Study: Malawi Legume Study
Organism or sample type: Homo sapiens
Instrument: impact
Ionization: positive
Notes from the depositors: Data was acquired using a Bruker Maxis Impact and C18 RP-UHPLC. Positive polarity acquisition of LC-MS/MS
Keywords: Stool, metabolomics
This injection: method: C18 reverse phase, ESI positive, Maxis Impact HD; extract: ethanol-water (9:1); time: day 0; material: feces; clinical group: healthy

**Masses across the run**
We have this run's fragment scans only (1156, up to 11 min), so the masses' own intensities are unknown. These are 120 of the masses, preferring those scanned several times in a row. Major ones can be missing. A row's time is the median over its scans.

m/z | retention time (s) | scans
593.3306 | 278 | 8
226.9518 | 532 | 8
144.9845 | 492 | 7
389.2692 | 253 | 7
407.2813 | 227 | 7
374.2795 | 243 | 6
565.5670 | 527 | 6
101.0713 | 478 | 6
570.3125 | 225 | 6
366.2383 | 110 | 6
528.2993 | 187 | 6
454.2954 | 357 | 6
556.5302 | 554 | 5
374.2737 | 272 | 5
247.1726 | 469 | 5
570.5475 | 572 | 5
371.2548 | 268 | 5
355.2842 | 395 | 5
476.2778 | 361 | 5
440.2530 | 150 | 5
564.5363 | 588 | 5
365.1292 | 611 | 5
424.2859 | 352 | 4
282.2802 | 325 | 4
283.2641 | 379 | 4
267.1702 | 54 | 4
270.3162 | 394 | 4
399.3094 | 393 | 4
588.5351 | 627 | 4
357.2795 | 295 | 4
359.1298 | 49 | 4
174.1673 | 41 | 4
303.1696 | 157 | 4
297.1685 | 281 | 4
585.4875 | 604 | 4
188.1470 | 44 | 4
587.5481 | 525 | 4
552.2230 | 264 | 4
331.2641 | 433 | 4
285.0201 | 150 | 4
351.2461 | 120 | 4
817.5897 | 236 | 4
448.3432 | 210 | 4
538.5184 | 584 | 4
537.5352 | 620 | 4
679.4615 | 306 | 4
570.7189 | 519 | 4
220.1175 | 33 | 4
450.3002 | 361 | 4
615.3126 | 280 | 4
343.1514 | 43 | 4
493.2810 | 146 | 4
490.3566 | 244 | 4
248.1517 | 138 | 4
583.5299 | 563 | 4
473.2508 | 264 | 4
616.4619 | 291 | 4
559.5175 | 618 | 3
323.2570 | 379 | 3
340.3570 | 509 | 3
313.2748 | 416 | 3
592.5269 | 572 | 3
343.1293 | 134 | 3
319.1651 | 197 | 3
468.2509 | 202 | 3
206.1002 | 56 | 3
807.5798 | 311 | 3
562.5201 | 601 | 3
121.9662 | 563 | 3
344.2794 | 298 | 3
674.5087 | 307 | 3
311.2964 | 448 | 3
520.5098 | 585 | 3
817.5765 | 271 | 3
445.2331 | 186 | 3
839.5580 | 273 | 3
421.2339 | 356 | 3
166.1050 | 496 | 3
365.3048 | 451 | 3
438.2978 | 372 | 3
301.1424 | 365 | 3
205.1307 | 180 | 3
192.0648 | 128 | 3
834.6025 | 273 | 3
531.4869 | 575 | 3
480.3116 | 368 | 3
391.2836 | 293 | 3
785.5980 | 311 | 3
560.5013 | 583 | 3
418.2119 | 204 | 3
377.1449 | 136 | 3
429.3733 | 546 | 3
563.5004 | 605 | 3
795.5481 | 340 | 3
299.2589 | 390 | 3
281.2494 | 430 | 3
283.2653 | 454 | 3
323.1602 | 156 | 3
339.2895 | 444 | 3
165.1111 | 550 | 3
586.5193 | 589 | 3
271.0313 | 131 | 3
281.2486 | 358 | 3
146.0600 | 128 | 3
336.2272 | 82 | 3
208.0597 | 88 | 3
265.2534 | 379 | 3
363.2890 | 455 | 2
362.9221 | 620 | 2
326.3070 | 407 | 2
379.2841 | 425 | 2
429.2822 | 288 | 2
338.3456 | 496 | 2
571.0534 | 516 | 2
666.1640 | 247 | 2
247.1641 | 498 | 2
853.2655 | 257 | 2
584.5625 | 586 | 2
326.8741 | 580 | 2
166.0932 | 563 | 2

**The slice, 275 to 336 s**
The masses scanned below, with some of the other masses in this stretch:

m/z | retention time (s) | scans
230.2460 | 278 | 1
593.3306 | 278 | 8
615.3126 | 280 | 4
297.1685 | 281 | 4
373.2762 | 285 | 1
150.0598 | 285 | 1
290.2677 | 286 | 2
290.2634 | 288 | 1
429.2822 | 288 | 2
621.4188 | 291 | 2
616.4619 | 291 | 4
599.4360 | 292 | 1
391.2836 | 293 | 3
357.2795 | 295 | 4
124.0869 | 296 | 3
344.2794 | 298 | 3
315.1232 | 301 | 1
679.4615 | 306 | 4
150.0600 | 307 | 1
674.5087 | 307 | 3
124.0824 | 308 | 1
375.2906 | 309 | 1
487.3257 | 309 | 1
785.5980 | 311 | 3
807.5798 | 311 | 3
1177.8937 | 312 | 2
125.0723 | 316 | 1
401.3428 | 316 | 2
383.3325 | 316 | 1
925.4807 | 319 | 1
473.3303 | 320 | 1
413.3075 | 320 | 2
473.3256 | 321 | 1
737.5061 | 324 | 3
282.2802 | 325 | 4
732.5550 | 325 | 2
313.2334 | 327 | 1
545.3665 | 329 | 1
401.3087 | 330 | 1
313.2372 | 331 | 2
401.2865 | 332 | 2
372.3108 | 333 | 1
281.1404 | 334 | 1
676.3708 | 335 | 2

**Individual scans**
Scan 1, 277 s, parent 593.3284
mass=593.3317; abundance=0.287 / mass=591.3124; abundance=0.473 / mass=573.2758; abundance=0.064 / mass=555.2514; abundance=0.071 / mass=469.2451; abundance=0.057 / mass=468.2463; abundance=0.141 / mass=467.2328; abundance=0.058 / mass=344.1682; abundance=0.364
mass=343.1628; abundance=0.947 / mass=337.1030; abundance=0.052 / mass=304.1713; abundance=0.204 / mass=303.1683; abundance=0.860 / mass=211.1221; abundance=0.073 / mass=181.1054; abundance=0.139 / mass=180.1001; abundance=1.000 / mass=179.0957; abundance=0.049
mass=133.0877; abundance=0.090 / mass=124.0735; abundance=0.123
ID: Tentative composition C33H45N4O6+. A better scan would help confirm this.
Candidates for C33H44N4O6 [M+H]+, with the chance of each:
  Urobilinogen, CCC1=C(C)C(Cc2[nH]c(Cc3[nH]c(CC4NC(=O)C(C)=C4CC)c(C)c3CCC(=O)O)c(CCC(=O)O)c2C)NC1=O 0.34
  CCC=C(C)C(Cc1[nH]c(C=C2N=C(CC3NC(=O)C(C)=C3CC)C(C)=C2CCC(=O)O)c(CCC(=O)O)c1C)NC=O 0.03
  CCC1=C(C)C(Cc2[nH]c(Cc3[nH]c(CC4NC(=O)C(CC)=C4C)c(C)c3CCC(=O)O)c(CCC(=O)O)c2C)NC1=O 0.03
  CCC1=C(C)C(Cc2[nH]c(Cc3[nH]c(C=C4NC(=O)C(C)C4CC)c(C)c3CCC(=O)O)c(CCC(=O)O)c2C)NC1=O 0.03
  something else 0.57

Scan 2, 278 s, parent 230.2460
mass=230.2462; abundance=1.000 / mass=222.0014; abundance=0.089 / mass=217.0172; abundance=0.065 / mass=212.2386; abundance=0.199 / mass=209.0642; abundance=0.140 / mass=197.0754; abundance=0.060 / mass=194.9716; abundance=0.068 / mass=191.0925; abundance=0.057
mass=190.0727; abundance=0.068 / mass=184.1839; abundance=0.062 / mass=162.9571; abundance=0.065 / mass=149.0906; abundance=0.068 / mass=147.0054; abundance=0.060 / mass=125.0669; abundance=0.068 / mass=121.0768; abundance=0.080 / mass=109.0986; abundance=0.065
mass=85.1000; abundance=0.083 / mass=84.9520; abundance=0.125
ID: Ion formula C14H32NO+; adduct and structure open. A better scan would help confirm this.

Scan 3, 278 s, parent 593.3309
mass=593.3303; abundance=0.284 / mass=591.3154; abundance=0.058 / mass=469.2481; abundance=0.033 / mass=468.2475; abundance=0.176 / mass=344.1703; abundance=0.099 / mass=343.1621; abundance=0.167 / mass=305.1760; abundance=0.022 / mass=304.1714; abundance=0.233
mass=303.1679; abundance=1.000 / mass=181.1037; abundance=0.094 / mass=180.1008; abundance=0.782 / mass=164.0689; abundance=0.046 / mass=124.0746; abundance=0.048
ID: Likely formula C33H44N4O6 ([M+H]+, ion C33H45N4O6+). Likely class: Tetrapyrroles and derivatives.
Candidates for C33H44N4O6 [M+H]+, with the chance of each:
  Urobilinogen, CCC1=C(C)C(Cc2[nH]c(Cc3[nH]c(CC4NC(=O)C(C)=C4CC)c(C)c3CCC(=O)O)c(CCC(=O)O)c2C)NC1=O 0.47
  CCC1=C(C)C(Cc2[nH]c(Cc3[nH]c(CC4NC(=O)C(CC)=C4C)c(C)c3CCC(=O)O)c(CCC(=O)O)c2C)NC1=O 0.14
  something else 0.39

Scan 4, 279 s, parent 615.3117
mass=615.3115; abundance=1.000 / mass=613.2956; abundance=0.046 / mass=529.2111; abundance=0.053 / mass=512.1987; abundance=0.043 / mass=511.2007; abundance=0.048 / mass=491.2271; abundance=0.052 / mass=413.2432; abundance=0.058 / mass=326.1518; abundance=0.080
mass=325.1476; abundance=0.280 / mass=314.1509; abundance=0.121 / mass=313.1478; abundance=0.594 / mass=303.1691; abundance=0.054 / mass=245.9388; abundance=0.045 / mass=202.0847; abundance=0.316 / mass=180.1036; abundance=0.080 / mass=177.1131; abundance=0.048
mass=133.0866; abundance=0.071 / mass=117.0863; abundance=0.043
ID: Elutes with scan 3, and the two masses fit one molecule, C33H44N4O6, as [M+H]+ there and [M+Na]+ here. [M+Na]+ of C33H44N4O6; best candidate, uncertain: Urobilinogen, CCC1=C(C)C(Cc2[nH]c(Cc3[nH]c(CC4NC(=O)C(C)=C4CC)c(C)c3CCC(=O)O)c(CCC(=O)O)c2C)NC1=O. Likely class: Tetrapyrroles and derivatives.
Candidates for C33H44N4O6 [M+Na]+, with the chance of each:
  Urobilinogen, CCC1=C(C)C(Cc2[nH]c(Cc3[nH]c(CC4NC(=O)C(C)=C4CC)c(C)c3CCC(=O)O)c(CCC(=O)O)c2C)NC1=O 0.62
  CCC1=C(C)C(Cc2[nH]c(Cc3[nH]c(CC4NC(=O)C(CC)=C4C)c(C)c3CCC(=O)O)c(CCC(=O)O)c2C)NC1=O 0.09
  something else 0.29

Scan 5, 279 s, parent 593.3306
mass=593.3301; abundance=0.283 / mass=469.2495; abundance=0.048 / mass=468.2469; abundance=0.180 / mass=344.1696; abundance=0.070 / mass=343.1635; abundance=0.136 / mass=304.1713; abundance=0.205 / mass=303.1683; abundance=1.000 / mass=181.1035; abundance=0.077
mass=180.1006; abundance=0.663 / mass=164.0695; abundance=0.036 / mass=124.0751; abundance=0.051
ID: Comes out with scan 4, and together they fit one molecule, C33H44N4O6, as [M+Na]+ there and [M+H]+ here. That would make the ion C33H45N4O6+.
Candidates for C33H44N4O6 [M+H]+, with the chance of each:
  Urobilinogen, CCC1=C(C)C(Cc2[nH]c(Cc3[nH]c(CC4NC(=O)C(C)=C4CC)c(C)c3CCC(=O)O)c(CCC(=O)O)c2C)NC1=O 0.47
  CCC1=C(C)C(Cc2[nH]c(Cc3[nH]c(CC4NC(=O)C(CC)=C4C)c(C)c3CCC(=O)O)c(CCC(=O)O)c2C)NC1=O 0.14
  something else 0.39

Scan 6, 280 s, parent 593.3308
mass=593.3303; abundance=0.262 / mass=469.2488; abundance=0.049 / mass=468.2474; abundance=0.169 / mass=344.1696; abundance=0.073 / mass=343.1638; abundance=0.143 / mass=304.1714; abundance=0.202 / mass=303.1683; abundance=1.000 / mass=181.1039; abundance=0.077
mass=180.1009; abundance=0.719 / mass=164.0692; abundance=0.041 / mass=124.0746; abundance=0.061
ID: Comes out with scan 4, and together they fit one molecule, C33H44N4O6, as [M+Na]+ there and [M+H]+ here. The ion is then C33H45N4O6+.
Candidates for C33H44N4O6 [M+H]+, with the chance of each:
  Urobilinogen, CCC1=C(C)C(Cc2[nH]c(Cc3[nH]c(CC4NC(=O)C(C)=C4CC)c(C)c3CCC(=O)O)c(CCC(=O)O)c2C)NC1=O 0.47
  CCC1=C(C)C(Cc2[nH]c(Cc3[nH]c(CC4NC(=O)C(CC)=C4C)c(C)c3CCC(=O)O)c(CCC(=O)O)c2C)NC1=O 0.14
  something else 0.39

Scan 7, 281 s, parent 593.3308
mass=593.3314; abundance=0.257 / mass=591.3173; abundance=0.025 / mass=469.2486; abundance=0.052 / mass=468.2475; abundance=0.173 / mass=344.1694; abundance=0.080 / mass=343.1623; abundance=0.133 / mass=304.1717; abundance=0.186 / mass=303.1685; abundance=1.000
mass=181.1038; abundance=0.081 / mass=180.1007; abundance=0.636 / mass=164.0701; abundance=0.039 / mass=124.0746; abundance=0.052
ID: Elutes with scan 4, and the two masses fit one molecule, C33H44N4O6, as [M+Na]+ there and [M+H]+ here. That would make the ion C33H45N4O6+.
Candidates for C33H44N4O6 [M+H]+, with the chance of each:
  Urobilinogen, CCC1=C(C)C(Cc2[nH]c(Cc3[nH]c(CC4NC(=O)C(C)=C4CC)c(C)c3CCC(=O)O)c(CCC(=O)O)c2C)NC1=O 0.47
  CCC1=C(C)C(Cc2[nH]c(Cc3[nH]c(CC4NC(=O)C(CC)=C4C)c(C)c3CCC(=O)O)c(CCC(=O)O)c2C)NC1=O 0.14
  something else 0.39

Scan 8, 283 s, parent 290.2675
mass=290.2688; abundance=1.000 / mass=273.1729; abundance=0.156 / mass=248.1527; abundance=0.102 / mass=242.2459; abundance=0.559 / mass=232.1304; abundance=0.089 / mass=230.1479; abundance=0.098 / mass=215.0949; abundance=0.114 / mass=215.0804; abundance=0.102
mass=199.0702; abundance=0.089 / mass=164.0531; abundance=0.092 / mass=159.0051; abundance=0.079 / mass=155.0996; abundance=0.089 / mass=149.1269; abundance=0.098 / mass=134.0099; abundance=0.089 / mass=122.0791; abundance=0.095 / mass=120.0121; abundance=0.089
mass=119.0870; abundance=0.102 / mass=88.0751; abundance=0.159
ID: Tentative composition C16H36NO3+. A better scan would help confirm this.

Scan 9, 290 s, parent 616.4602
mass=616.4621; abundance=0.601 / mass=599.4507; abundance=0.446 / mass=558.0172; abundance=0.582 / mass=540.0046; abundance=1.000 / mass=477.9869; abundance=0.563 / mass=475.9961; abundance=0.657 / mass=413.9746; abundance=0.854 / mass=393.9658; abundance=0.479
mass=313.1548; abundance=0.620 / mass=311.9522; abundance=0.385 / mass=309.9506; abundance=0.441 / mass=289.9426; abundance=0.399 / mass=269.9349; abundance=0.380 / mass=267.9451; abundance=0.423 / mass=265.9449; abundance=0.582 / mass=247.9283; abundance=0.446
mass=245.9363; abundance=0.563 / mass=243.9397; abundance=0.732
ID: Tentative composition C30H66NO11+. A better scan would help confirm this. Some main peaks are unassigned, so the spectrum may be mixed.

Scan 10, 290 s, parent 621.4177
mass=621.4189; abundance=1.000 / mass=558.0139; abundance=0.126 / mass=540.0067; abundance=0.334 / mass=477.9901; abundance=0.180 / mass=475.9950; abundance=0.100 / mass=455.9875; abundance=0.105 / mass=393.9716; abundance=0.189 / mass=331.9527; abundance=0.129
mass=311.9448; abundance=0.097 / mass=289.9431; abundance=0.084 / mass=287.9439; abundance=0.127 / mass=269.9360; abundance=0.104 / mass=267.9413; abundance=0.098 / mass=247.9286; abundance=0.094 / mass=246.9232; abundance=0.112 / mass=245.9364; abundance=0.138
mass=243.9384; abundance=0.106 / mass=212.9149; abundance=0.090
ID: Ion formula C30H62NaO11+; adduct and structure open. Another ion of the same compound would help confirm this. Some main peaks are unassigned, so the spectrum may be mixed.

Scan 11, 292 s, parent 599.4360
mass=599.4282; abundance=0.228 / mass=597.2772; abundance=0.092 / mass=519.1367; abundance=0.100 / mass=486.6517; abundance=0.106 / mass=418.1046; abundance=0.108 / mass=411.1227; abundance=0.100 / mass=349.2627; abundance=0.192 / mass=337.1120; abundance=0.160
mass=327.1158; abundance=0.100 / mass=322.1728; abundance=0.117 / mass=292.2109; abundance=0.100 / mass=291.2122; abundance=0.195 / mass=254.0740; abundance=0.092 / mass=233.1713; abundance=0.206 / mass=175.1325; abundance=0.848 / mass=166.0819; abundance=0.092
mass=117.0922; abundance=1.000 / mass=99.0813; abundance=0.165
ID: [M+H]+ of C30H62O11; best candidate, uncertain: PPG (10), CC(O)COC(C)COC(C)COC(C)COC(C)COC(C)COC(C)COC(C)COC(C)COC(C)CO. Likely class: Organooxygen compounds.
Candidates for C30H62O11 [M+H]+, with the chance of each:
  PPG (10), CC(O)COC(C)COC(C)COC(C)COC(C)COC(C)COC(C)COC(C)COC(C)COC(C)CO 0.52
  CC(O)COC(C)COC(C)COC(C)COC(C)COCC(C)OCC(C)OCC(C)OCC(C)OCC(C)O 0.16
  something else 0.32

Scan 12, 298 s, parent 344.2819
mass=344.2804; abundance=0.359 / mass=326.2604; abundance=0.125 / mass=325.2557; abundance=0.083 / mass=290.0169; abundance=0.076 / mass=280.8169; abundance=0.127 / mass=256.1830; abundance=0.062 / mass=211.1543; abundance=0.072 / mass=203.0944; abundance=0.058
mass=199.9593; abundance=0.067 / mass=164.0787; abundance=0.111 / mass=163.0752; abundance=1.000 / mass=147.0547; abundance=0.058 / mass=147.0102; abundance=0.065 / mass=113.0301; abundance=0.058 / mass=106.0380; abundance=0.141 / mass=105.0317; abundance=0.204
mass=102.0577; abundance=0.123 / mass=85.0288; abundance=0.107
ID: Ion formula C19H38NO4+; adduct and structure open. Likely class: Fatty Acyls. A better scan would help confirm this.

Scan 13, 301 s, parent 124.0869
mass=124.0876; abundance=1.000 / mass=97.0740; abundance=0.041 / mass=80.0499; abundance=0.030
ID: Ion formula C6H10N3+; adduct and structure open. A better scan would help confirm this.

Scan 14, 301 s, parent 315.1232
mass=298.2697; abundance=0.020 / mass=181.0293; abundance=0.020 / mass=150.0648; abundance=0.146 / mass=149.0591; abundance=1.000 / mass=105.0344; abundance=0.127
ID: [M+H]+ of C18H18O5, probably Diethylene glycol dibenzoate, O=C(OCCOCCOC(=O)c1ccccc1)c1ccccc1.
Candidates for C18H18O5 [M+H]+, with the chance of each:
  Diethylene glycol dibenzoate, O=C(OCCOCCOC(=O)c1ccccc1)c1ccccc1 0.88
  something else 0.12

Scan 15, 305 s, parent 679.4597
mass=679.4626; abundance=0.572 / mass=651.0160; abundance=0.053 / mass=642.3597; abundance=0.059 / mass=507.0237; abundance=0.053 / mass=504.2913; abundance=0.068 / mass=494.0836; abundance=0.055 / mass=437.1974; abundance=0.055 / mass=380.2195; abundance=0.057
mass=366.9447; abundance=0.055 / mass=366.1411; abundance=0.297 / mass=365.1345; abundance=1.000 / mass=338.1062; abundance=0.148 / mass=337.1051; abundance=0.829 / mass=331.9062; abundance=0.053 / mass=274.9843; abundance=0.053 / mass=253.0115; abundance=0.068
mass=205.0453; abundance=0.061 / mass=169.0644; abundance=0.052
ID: Tentative composition C33H68NaO12+. Another ion of the same compound would help confirm this.

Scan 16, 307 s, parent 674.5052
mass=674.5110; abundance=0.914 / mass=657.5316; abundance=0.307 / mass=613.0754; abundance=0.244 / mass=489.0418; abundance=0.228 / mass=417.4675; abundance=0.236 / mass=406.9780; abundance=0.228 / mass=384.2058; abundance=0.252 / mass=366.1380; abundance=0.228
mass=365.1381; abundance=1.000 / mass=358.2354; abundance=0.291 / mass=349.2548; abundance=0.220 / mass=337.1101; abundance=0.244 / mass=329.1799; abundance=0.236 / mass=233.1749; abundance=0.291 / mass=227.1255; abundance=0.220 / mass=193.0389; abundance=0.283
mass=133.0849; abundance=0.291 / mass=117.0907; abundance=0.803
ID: Tentative composition C33H72NO12+. A better scan would help confirm this.

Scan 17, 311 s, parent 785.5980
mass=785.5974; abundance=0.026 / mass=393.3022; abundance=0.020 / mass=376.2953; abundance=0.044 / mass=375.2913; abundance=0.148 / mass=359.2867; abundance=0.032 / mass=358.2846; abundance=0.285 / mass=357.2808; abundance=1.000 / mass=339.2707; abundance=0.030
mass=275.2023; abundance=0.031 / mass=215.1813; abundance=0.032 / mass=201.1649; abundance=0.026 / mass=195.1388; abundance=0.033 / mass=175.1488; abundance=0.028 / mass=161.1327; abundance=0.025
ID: Ion formula C48H81O8+; adduct and structure open. Likely class: Steroids and steroid derivatives.

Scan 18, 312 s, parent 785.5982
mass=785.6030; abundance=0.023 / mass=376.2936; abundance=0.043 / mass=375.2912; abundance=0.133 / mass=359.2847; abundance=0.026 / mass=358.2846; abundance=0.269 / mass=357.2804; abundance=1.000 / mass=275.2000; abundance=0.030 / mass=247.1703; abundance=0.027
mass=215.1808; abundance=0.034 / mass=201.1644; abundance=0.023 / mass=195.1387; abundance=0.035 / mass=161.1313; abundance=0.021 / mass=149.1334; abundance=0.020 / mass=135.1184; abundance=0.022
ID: Ion formula C48H81O8+; adduct and structure open. Likely class: Steroids and steroid derivatives.

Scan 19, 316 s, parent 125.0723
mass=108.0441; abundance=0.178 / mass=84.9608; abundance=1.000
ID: Tentative composition C6H9N2O+. A better scan would help confirm this.

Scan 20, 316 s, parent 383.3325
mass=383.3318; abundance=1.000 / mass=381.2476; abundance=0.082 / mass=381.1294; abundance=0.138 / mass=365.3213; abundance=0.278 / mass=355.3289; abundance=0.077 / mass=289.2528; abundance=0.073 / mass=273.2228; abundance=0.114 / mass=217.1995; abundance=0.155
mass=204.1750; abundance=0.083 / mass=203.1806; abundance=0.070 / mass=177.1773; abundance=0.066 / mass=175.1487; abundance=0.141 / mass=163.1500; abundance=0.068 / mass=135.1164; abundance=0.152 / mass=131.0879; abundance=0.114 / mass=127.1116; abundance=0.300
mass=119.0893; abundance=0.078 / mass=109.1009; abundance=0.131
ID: Tentative composition C27H43O+.

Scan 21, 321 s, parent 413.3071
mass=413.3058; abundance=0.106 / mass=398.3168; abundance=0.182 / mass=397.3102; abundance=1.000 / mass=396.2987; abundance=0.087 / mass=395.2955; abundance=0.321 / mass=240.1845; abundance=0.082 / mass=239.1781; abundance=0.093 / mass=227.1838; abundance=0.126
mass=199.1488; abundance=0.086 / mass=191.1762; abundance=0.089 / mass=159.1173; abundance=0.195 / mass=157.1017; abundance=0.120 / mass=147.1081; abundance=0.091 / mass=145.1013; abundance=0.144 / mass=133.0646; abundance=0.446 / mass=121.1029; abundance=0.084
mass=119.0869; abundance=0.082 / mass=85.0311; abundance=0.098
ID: Tentative composition C27H41O3+.

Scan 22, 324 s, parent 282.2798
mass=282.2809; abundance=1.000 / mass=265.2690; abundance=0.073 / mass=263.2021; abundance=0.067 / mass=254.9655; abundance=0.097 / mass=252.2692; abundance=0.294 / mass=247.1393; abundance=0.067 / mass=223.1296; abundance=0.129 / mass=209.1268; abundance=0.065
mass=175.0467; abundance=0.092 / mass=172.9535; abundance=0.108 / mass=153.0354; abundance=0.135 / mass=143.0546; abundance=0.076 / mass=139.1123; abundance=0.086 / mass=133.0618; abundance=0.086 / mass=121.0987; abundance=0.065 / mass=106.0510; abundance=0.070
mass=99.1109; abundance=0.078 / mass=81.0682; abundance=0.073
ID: Tentative composition C18H36NO+.

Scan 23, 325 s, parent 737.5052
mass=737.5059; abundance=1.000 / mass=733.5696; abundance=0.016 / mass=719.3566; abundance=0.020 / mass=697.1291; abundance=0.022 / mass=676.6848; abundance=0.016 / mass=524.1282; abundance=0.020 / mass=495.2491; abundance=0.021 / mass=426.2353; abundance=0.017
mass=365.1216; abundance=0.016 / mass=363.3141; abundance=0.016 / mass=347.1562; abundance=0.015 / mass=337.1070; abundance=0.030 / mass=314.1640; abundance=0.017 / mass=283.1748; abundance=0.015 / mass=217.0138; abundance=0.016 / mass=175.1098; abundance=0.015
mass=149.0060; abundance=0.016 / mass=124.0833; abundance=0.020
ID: Tentative composition C36H74NaO13+. Another ion of the same compound would help confirm this.

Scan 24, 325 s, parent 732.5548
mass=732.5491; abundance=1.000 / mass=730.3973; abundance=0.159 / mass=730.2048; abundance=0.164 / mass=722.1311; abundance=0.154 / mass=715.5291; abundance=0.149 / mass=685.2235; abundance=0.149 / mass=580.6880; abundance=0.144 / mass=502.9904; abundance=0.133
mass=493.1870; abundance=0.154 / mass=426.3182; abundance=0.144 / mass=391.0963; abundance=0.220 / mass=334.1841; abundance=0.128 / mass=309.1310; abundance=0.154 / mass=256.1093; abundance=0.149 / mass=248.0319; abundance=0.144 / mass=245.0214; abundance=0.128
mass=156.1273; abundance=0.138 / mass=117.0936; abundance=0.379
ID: Tentative composition C36H78NO13+. A better scan would help confirm this.

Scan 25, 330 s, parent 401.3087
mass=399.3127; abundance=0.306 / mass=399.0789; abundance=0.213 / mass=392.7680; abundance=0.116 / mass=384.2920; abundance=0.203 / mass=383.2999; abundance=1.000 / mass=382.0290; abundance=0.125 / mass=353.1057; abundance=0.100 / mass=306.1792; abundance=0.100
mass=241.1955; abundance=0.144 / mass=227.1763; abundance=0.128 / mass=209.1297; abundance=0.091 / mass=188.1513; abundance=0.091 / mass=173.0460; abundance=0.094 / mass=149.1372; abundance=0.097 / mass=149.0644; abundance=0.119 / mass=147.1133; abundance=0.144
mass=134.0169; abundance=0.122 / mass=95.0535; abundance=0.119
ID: Ion formula C26H41O3+; adduct and structure open. A better scan would help confirm this.

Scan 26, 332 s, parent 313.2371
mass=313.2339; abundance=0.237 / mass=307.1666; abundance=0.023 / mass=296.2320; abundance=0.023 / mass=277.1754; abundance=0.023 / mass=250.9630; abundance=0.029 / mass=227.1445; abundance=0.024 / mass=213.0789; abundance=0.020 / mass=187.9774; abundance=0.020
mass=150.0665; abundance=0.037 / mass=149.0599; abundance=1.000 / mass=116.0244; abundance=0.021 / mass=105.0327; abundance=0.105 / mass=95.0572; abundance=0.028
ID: Tentative composition C18H33O4+. A better scan would help confirm this.

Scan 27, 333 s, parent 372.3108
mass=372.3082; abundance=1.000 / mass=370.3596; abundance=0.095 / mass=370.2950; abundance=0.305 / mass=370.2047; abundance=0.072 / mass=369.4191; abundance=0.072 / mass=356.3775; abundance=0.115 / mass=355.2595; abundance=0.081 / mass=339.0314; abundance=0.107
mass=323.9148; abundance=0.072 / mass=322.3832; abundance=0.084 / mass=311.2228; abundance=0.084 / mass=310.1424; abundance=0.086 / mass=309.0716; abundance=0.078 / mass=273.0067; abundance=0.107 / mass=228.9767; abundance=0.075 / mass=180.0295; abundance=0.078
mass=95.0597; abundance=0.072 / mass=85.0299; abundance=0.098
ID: Ion formula C21H42NO4+; adduct and structure open. A better scan would help confirm this.

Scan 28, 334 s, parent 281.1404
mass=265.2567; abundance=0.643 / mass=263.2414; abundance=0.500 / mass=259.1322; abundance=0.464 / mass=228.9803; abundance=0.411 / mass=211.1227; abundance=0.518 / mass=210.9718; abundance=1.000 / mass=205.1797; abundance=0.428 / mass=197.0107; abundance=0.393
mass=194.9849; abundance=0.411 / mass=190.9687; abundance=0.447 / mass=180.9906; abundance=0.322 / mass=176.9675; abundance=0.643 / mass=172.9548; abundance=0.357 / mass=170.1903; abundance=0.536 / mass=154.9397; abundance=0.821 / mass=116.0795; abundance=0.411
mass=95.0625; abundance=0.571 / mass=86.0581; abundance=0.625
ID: Tentative composition C15H21O5+. A better scan would help confirm this. Some main peaks are unassigned, so the spectrum may be mixed.

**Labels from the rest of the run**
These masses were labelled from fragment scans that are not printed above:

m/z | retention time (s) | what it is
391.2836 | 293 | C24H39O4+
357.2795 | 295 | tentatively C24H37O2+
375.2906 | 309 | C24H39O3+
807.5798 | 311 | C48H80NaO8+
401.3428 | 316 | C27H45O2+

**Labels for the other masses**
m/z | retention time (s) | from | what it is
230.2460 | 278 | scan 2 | probably C14H32NO+
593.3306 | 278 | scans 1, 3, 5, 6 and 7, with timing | probably [M+H]+ of the molecule that gives 615.3126 (tentatively Urobilinogen)
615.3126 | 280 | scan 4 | tentatively Urobilinogen, C33H44N4O6 [M+Na]+
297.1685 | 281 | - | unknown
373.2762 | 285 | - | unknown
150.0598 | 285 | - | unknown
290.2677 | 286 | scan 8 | tentatively C16H36NO3+
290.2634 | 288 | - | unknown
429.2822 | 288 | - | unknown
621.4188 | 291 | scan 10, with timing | probably [M+Na]+ of the molecule that gives 599.4360 (tentatively PPG (10)), usually a lab contaminant
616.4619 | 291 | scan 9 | tentatively C30H66NO11+ (the spectrum may be mixed)
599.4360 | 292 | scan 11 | tentatively PPG (10), C30H62O11 [M+H]+, usually a lab contaminant
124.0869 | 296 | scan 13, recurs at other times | probably C6H10N3+ (perhaps background, or a peak's tail)
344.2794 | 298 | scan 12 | probably C19H38NO4+
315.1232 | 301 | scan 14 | likely Diethylene glycol dibenzoate, C18H18O5 [M+H]+, usually a lab contaminant
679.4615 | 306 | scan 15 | tentatively C33H68NaO12+
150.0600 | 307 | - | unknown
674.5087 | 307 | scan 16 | tentatively C33H72NO12+
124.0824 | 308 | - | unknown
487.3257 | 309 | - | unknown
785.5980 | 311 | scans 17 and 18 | C48H81O8+
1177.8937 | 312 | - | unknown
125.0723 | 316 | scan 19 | tentatively C6H9N2O+
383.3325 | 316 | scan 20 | tentatively C27H43O+
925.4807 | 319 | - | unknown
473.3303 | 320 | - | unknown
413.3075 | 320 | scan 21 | tentatively C27H41O3+
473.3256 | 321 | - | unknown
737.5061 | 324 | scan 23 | tentatively C36H74NaO13+
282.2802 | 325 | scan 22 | tentatively C18H36NO+
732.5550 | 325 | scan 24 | tentatively C36H78NO13+
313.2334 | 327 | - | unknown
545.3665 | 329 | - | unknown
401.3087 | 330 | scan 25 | probably C26H41O3+
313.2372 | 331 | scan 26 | tentatively C18H33O4+
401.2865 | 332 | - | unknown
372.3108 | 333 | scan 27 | probably C21H42NO4+
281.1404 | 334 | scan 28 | tentatively C15H21O5+ (the spectrum may be mixed)
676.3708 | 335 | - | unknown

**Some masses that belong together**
- At 280 s, 2 masses probably come from one molecule, tentatively Urobilinogen (C33H44N4O6): 615.3126 [M+Na]+ and 593.3306 [M+H]+.
- At 292 s, 2 masses probably come from one molecule, tentatively PPG (10) (C30H62O11), usually a lab contaminant: 599.4360 [M+H]+ and 621.4188 [M+Na]+.